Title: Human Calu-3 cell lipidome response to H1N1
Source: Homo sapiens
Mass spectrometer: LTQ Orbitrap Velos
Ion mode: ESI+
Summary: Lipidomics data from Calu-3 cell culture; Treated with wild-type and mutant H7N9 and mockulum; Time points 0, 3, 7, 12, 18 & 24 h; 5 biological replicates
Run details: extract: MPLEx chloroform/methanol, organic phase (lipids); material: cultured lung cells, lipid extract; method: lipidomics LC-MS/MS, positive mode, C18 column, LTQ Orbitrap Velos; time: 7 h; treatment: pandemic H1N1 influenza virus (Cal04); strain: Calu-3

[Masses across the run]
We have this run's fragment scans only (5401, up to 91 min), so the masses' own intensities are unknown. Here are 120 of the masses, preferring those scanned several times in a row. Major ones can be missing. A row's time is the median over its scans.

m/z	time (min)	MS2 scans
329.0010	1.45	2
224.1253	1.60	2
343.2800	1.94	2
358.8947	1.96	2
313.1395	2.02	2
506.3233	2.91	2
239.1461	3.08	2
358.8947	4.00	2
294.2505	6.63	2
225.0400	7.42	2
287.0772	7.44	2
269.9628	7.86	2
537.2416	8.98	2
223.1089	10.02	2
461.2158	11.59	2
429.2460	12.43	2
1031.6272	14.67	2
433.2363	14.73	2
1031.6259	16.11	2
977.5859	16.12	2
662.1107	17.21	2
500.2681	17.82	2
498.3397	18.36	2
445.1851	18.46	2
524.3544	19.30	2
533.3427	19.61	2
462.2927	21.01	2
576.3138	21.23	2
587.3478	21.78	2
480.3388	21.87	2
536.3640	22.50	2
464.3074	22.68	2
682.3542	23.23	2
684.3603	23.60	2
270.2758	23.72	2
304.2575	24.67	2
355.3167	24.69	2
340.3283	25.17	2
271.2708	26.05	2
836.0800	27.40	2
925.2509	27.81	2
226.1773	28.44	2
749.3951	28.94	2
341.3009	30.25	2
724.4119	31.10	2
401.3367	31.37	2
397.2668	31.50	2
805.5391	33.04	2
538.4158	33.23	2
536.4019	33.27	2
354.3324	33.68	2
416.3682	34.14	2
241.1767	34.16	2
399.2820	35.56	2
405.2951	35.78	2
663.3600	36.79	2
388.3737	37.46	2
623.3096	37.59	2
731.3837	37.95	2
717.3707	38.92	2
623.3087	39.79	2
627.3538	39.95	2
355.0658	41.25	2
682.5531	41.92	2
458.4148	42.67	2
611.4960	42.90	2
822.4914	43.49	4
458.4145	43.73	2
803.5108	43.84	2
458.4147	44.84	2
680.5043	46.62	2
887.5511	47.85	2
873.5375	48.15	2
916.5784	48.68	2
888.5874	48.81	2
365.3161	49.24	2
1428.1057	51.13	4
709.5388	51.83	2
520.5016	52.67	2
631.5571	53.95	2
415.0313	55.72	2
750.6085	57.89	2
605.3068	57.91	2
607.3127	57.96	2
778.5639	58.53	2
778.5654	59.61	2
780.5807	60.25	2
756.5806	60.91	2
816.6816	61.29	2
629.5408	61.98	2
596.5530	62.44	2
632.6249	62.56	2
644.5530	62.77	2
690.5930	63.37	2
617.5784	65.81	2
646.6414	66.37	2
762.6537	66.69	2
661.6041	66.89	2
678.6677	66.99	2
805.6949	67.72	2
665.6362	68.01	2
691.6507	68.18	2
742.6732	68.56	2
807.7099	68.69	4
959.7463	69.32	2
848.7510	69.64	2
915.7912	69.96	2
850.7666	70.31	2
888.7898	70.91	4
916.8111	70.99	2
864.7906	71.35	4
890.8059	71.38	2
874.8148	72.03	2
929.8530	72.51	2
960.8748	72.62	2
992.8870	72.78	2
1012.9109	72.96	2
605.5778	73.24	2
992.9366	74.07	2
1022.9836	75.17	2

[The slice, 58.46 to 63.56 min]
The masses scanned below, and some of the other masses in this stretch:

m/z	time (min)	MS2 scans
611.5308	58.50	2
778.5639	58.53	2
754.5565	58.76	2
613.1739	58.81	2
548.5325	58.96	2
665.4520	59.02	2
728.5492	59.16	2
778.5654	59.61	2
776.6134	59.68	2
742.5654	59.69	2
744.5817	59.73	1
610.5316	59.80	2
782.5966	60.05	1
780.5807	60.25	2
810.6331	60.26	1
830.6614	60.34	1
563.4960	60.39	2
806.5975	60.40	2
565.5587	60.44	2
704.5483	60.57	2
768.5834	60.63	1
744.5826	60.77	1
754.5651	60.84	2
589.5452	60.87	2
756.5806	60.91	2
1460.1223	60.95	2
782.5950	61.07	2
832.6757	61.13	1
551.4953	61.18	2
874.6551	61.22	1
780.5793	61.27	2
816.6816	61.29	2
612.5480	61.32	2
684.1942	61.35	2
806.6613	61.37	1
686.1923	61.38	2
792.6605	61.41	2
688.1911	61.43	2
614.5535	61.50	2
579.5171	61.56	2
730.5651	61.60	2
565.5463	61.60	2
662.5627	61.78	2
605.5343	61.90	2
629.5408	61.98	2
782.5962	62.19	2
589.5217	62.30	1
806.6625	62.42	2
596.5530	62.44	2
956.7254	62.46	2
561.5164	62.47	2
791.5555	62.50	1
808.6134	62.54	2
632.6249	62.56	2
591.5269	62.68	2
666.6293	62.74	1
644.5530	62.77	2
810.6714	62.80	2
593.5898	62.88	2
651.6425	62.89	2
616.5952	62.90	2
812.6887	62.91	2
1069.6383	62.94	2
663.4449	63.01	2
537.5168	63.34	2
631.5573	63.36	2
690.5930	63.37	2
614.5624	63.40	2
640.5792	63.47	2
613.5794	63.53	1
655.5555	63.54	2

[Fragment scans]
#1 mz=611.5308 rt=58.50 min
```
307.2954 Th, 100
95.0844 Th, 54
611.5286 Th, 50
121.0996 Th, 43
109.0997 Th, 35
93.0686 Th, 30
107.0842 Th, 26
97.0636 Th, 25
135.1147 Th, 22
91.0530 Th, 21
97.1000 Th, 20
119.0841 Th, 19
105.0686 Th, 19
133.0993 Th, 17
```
No confident formula. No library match.

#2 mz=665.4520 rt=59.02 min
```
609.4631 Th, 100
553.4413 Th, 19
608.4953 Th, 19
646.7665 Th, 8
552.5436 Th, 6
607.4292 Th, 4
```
Tentative composition C42H64O4P+. What was isolated is the M+2 isotope of that ion.

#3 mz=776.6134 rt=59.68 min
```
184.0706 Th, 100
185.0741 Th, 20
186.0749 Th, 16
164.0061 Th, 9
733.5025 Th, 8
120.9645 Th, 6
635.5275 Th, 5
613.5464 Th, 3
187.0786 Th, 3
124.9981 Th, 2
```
Tentative composition C43H87NO8P+. A better scan would help confirm this.

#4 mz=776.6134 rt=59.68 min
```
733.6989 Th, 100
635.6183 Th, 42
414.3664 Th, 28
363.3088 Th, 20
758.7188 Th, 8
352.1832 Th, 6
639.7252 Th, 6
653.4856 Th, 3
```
Tentative composition C43H87NO8P+. A better scan would help confirm this. Some main peaks are unassigned, so the spectrum may be mixed.

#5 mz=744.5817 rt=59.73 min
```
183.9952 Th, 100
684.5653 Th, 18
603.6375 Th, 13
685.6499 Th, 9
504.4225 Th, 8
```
Tentative composition C42H81NO7P+.

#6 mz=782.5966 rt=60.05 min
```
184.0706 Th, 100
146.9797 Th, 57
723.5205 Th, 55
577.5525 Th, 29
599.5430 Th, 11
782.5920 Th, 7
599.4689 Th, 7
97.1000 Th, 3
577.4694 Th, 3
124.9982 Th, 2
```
Tentative composition C45H83NO7P+. What was isolated is the M+2 isotope of that ion.

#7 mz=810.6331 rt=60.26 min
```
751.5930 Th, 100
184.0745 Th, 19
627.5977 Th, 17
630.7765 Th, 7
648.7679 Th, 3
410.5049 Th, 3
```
Tentative composition C47H89NO7P+. A better scan would help confirm this.

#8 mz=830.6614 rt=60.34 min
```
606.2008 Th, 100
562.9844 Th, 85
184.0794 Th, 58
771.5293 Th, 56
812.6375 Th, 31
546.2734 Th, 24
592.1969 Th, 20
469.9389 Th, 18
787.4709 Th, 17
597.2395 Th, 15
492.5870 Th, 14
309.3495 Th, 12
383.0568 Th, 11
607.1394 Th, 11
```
Tentative composition C47H93NO8P+. A better scan would help confirm this.

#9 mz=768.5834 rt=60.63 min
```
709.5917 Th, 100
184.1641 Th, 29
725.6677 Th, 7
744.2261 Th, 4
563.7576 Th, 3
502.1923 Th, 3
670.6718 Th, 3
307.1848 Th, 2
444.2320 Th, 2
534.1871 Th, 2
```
Tentative composition C42H84NNaO7P+. A better scan would help confirm this.

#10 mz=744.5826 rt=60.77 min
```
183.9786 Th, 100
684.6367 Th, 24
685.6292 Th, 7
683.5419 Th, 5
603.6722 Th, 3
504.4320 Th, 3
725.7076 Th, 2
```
Tentative composition C42H81NO7P+. What was isolated is the M+2 isotope of that ion. Confidence 0.65.

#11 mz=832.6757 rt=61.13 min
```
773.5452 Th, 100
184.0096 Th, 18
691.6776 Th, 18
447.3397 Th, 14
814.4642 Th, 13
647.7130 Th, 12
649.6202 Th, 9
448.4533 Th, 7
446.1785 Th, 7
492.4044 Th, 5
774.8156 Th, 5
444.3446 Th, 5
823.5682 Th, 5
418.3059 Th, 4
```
Tentative composition C47H95NO8P+. A better scan would help confirm this. Some main peaks are unassigned, so the spectrum may be mixed.

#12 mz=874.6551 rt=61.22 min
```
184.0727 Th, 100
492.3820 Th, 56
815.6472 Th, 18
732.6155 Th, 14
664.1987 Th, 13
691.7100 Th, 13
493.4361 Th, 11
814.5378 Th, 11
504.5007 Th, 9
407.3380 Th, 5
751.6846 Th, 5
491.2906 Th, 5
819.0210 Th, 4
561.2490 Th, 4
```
Probably PS 42:1, C48H92NO10P, as [M+H]+. Confidence 0.71.
Peaks:
m/z 751.6846 C47H91O6+
m/z 732.6155 C45H82NO6+
m/z 493.4361 C28H62O4P+
m/z 492.3820 C26H55NO5P+
m/z 407.3380 C22H47O6+
m/z 184.0727 C5H15NO4P+

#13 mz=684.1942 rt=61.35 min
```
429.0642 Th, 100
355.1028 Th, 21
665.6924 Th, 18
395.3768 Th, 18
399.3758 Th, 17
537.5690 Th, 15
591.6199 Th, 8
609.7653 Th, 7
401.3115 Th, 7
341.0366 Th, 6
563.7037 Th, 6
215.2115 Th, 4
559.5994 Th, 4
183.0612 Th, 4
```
Reads as siloxane background ion. A better scan would help confirm this. Confidence 0.93.

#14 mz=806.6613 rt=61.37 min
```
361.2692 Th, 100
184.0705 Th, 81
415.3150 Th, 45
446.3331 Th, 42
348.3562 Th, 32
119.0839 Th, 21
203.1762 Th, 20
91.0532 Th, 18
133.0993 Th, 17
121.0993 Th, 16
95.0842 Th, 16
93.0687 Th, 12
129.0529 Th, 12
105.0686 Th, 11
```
No confident formula. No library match.

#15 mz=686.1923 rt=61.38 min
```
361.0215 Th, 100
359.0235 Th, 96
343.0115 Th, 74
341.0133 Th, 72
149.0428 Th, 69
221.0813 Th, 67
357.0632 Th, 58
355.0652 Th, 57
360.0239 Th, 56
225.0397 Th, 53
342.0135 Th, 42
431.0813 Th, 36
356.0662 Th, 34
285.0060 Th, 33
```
Level 4: C21H40N3O20S+.
Peaks:
m/z 431.0813 C9H23N2O15S+
m/z 225.0397 C10H9O6+
m/z 221.0813 C12H13O4+

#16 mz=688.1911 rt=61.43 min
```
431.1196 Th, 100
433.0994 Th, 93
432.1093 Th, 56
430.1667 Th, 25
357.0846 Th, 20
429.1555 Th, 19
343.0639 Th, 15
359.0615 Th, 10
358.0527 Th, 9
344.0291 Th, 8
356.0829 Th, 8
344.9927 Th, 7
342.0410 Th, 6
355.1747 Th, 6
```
Tentative formulas, best first: C32H34NO16+, score 0.09. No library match.

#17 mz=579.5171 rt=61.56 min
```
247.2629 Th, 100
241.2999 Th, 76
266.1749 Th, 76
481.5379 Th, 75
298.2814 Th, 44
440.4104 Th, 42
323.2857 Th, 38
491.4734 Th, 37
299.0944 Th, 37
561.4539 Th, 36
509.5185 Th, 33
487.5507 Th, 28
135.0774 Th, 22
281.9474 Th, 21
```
Precursor loses H3PO4 to 481.5379. No confident formula. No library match.

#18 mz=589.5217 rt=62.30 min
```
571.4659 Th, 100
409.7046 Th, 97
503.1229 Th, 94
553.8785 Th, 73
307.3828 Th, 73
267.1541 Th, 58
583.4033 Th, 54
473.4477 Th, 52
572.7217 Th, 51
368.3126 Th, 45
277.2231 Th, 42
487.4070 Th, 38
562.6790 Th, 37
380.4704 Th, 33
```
Tentative composition C38H69O4+. A better scan would help confirm this.

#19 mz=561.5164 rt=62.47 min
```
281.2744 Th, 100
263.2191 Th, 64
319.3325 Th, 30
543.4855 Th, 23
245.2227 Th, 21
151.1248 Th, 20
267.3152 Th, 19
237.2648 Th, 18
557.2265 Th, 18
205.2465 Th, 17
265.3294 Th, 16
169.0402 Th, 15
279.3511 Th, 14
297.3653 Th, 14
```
No confident formula. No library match.

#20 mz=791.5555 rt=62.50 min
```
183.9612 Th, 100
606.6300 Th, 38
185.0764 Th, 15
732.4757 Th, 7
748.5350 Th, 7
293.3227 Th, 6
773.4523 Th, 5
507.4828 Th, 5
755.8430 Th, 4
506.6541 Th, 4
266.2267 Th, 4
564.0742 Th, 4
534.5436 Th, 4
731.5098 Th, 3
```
Tentative composition C41H80N2O10P+. A better scan would help confirm this.

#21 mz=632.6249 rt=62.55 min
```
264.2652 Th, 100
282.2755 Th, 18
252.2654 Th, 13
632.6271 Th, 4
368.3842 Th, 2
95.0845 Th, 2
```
Tentative composition C42H80NO2+. What was isolated is the M+2 isotope of that ion.

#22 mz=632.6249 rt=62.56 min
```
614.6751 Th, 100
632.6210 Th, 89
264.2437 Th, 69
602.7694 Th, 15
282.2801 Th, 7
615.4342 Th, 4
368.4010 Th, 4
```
Tentative composition C42H80NO2+. What was isolated is the M+2 isotope of that ion.

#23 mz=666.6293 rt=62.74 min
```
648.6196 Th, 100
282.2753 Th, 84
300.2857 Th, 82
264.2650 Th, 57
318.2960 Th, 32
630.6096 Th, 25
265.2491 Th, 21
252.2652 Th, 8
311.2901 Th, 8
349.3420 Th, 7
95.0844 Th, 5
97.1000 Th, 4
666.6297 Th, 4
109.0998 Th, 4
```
Precursor loses H2O to 648.6196, 2 H2O to 630.6096. No confident formula. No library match.

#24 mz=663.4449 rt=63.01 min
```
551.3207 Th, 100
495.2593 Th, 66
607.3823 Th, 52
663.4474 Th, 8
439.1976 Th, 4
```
Precursor loses C4H8 to 607.3823. Tentative formulas, best first: C38H63O9+, score 0.25. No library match.

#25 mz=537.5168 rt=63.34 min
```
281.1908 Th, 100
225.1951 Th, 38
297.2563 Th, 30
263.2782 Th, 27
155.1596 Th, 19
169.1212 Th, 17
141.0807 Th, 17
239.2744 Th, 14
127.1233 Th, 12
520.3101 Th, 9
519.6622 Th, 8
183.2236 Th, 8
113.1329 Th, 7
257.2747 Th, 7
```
Low-mass fragments fit 127.1233 C7H15N2+, 113.1329 C8H17+. No confident formula. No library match.

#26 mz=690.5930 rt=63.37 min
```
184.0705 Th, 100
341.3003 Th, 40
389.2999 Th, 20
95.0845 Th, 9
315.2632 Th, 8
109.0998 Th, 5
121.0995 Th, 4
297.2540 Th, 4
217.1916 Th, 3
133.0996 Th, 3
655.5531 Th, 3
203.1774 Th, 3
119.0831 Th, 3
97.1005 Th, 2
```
Reads as inorganic or metal-containing ion. A better scan would help confirm this. Confidence 0.78.

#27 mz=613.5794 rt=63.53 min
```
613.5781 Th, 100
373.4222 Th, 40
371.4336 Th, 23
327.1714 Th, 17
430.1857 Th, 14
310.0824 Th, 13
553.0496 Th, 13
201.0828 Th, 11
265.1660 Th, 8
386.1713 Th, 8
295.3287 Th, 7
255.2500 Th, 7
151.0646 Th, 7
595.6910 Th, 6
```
No confident formula. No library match.

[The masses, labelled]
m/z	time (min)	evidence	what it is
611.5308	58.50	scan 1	unknown
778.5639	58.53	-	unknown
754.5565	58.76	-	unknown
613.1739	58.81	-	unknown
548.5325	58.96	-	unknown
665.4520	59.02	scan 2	perhaps an isotope peak of C42H64O4P+
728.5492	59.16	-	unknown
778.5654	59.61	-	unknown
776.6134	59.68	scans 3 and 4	tentatively C43H87NO8P+
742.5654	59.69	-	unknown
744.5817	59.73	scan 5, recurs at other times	perhaps an isotope peak of C42H81NO7P+ (perhaps background, or a peak's tail)
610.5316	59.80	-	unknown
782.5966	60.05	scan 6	perhaps an isotope peak of C45H83NO7P+
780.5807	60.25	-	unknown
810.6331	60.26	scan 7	tentatively C47H89NO7P+
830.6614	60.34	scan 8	tentatively C47H93NO8P+
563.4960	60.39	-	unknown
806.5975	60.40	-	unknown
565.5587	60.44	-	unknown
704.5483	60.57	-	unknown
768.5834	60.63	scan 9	tentatively C42H84NNaO7P+
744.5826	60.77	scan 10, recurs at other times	perhaps an isotope peak of C42H81NO7P+ (perhaps background, or a peak's tail)
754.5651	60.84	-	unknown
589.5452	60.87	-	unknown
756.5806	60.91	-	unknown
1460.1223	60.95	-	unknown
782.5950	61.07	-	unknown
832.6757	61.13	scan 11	tentatively C47H95NO8P+ (the spectrum may be mixed)
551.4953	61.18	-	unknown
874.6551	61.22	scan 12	likely PS 42:1, C48H92NO10P [M+H]+
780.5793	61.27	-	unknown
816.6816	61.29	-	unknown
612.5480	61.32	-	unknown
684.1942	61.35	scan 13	probably a siloxane background ion
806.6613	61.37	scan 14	unknown
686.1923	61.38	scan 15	C21H40N3O20S+
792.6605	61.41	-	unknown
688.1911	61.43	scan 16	unknown
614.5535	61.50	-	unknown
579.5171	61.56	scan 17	unknown
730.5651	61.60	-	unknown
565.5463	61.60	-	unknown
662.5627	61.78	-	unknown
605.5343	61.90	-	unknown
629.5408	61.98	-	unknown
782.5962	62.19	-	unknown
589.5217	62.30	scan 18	tentatively C38H69O4+
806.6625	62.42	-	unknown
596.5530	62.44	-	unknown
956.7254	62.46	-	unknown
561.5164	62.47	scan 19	unknown
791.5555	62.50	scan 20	tentatively C41H80N2O10P+
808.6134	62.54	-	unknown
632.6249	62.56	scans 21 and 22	perhaps an isotope peak of C42H80NO2+
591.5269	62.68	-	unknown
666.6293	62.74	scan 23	unknown
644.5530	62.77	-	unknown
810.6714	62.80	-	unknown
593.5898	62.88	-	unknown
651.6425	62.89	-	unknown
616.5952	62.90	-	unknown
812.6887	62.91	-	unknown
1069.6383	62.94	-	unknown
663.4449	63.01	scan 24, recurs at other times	unknown (perhaps background, or a peak's tail)
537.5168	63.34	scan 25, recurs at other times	unknown (perhaps background, or a peak's tail)
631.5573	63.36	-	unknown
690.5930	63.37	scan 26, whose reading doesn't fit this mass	unknown
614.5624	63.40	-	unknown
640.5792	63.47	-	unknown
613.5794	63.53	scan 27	unknown
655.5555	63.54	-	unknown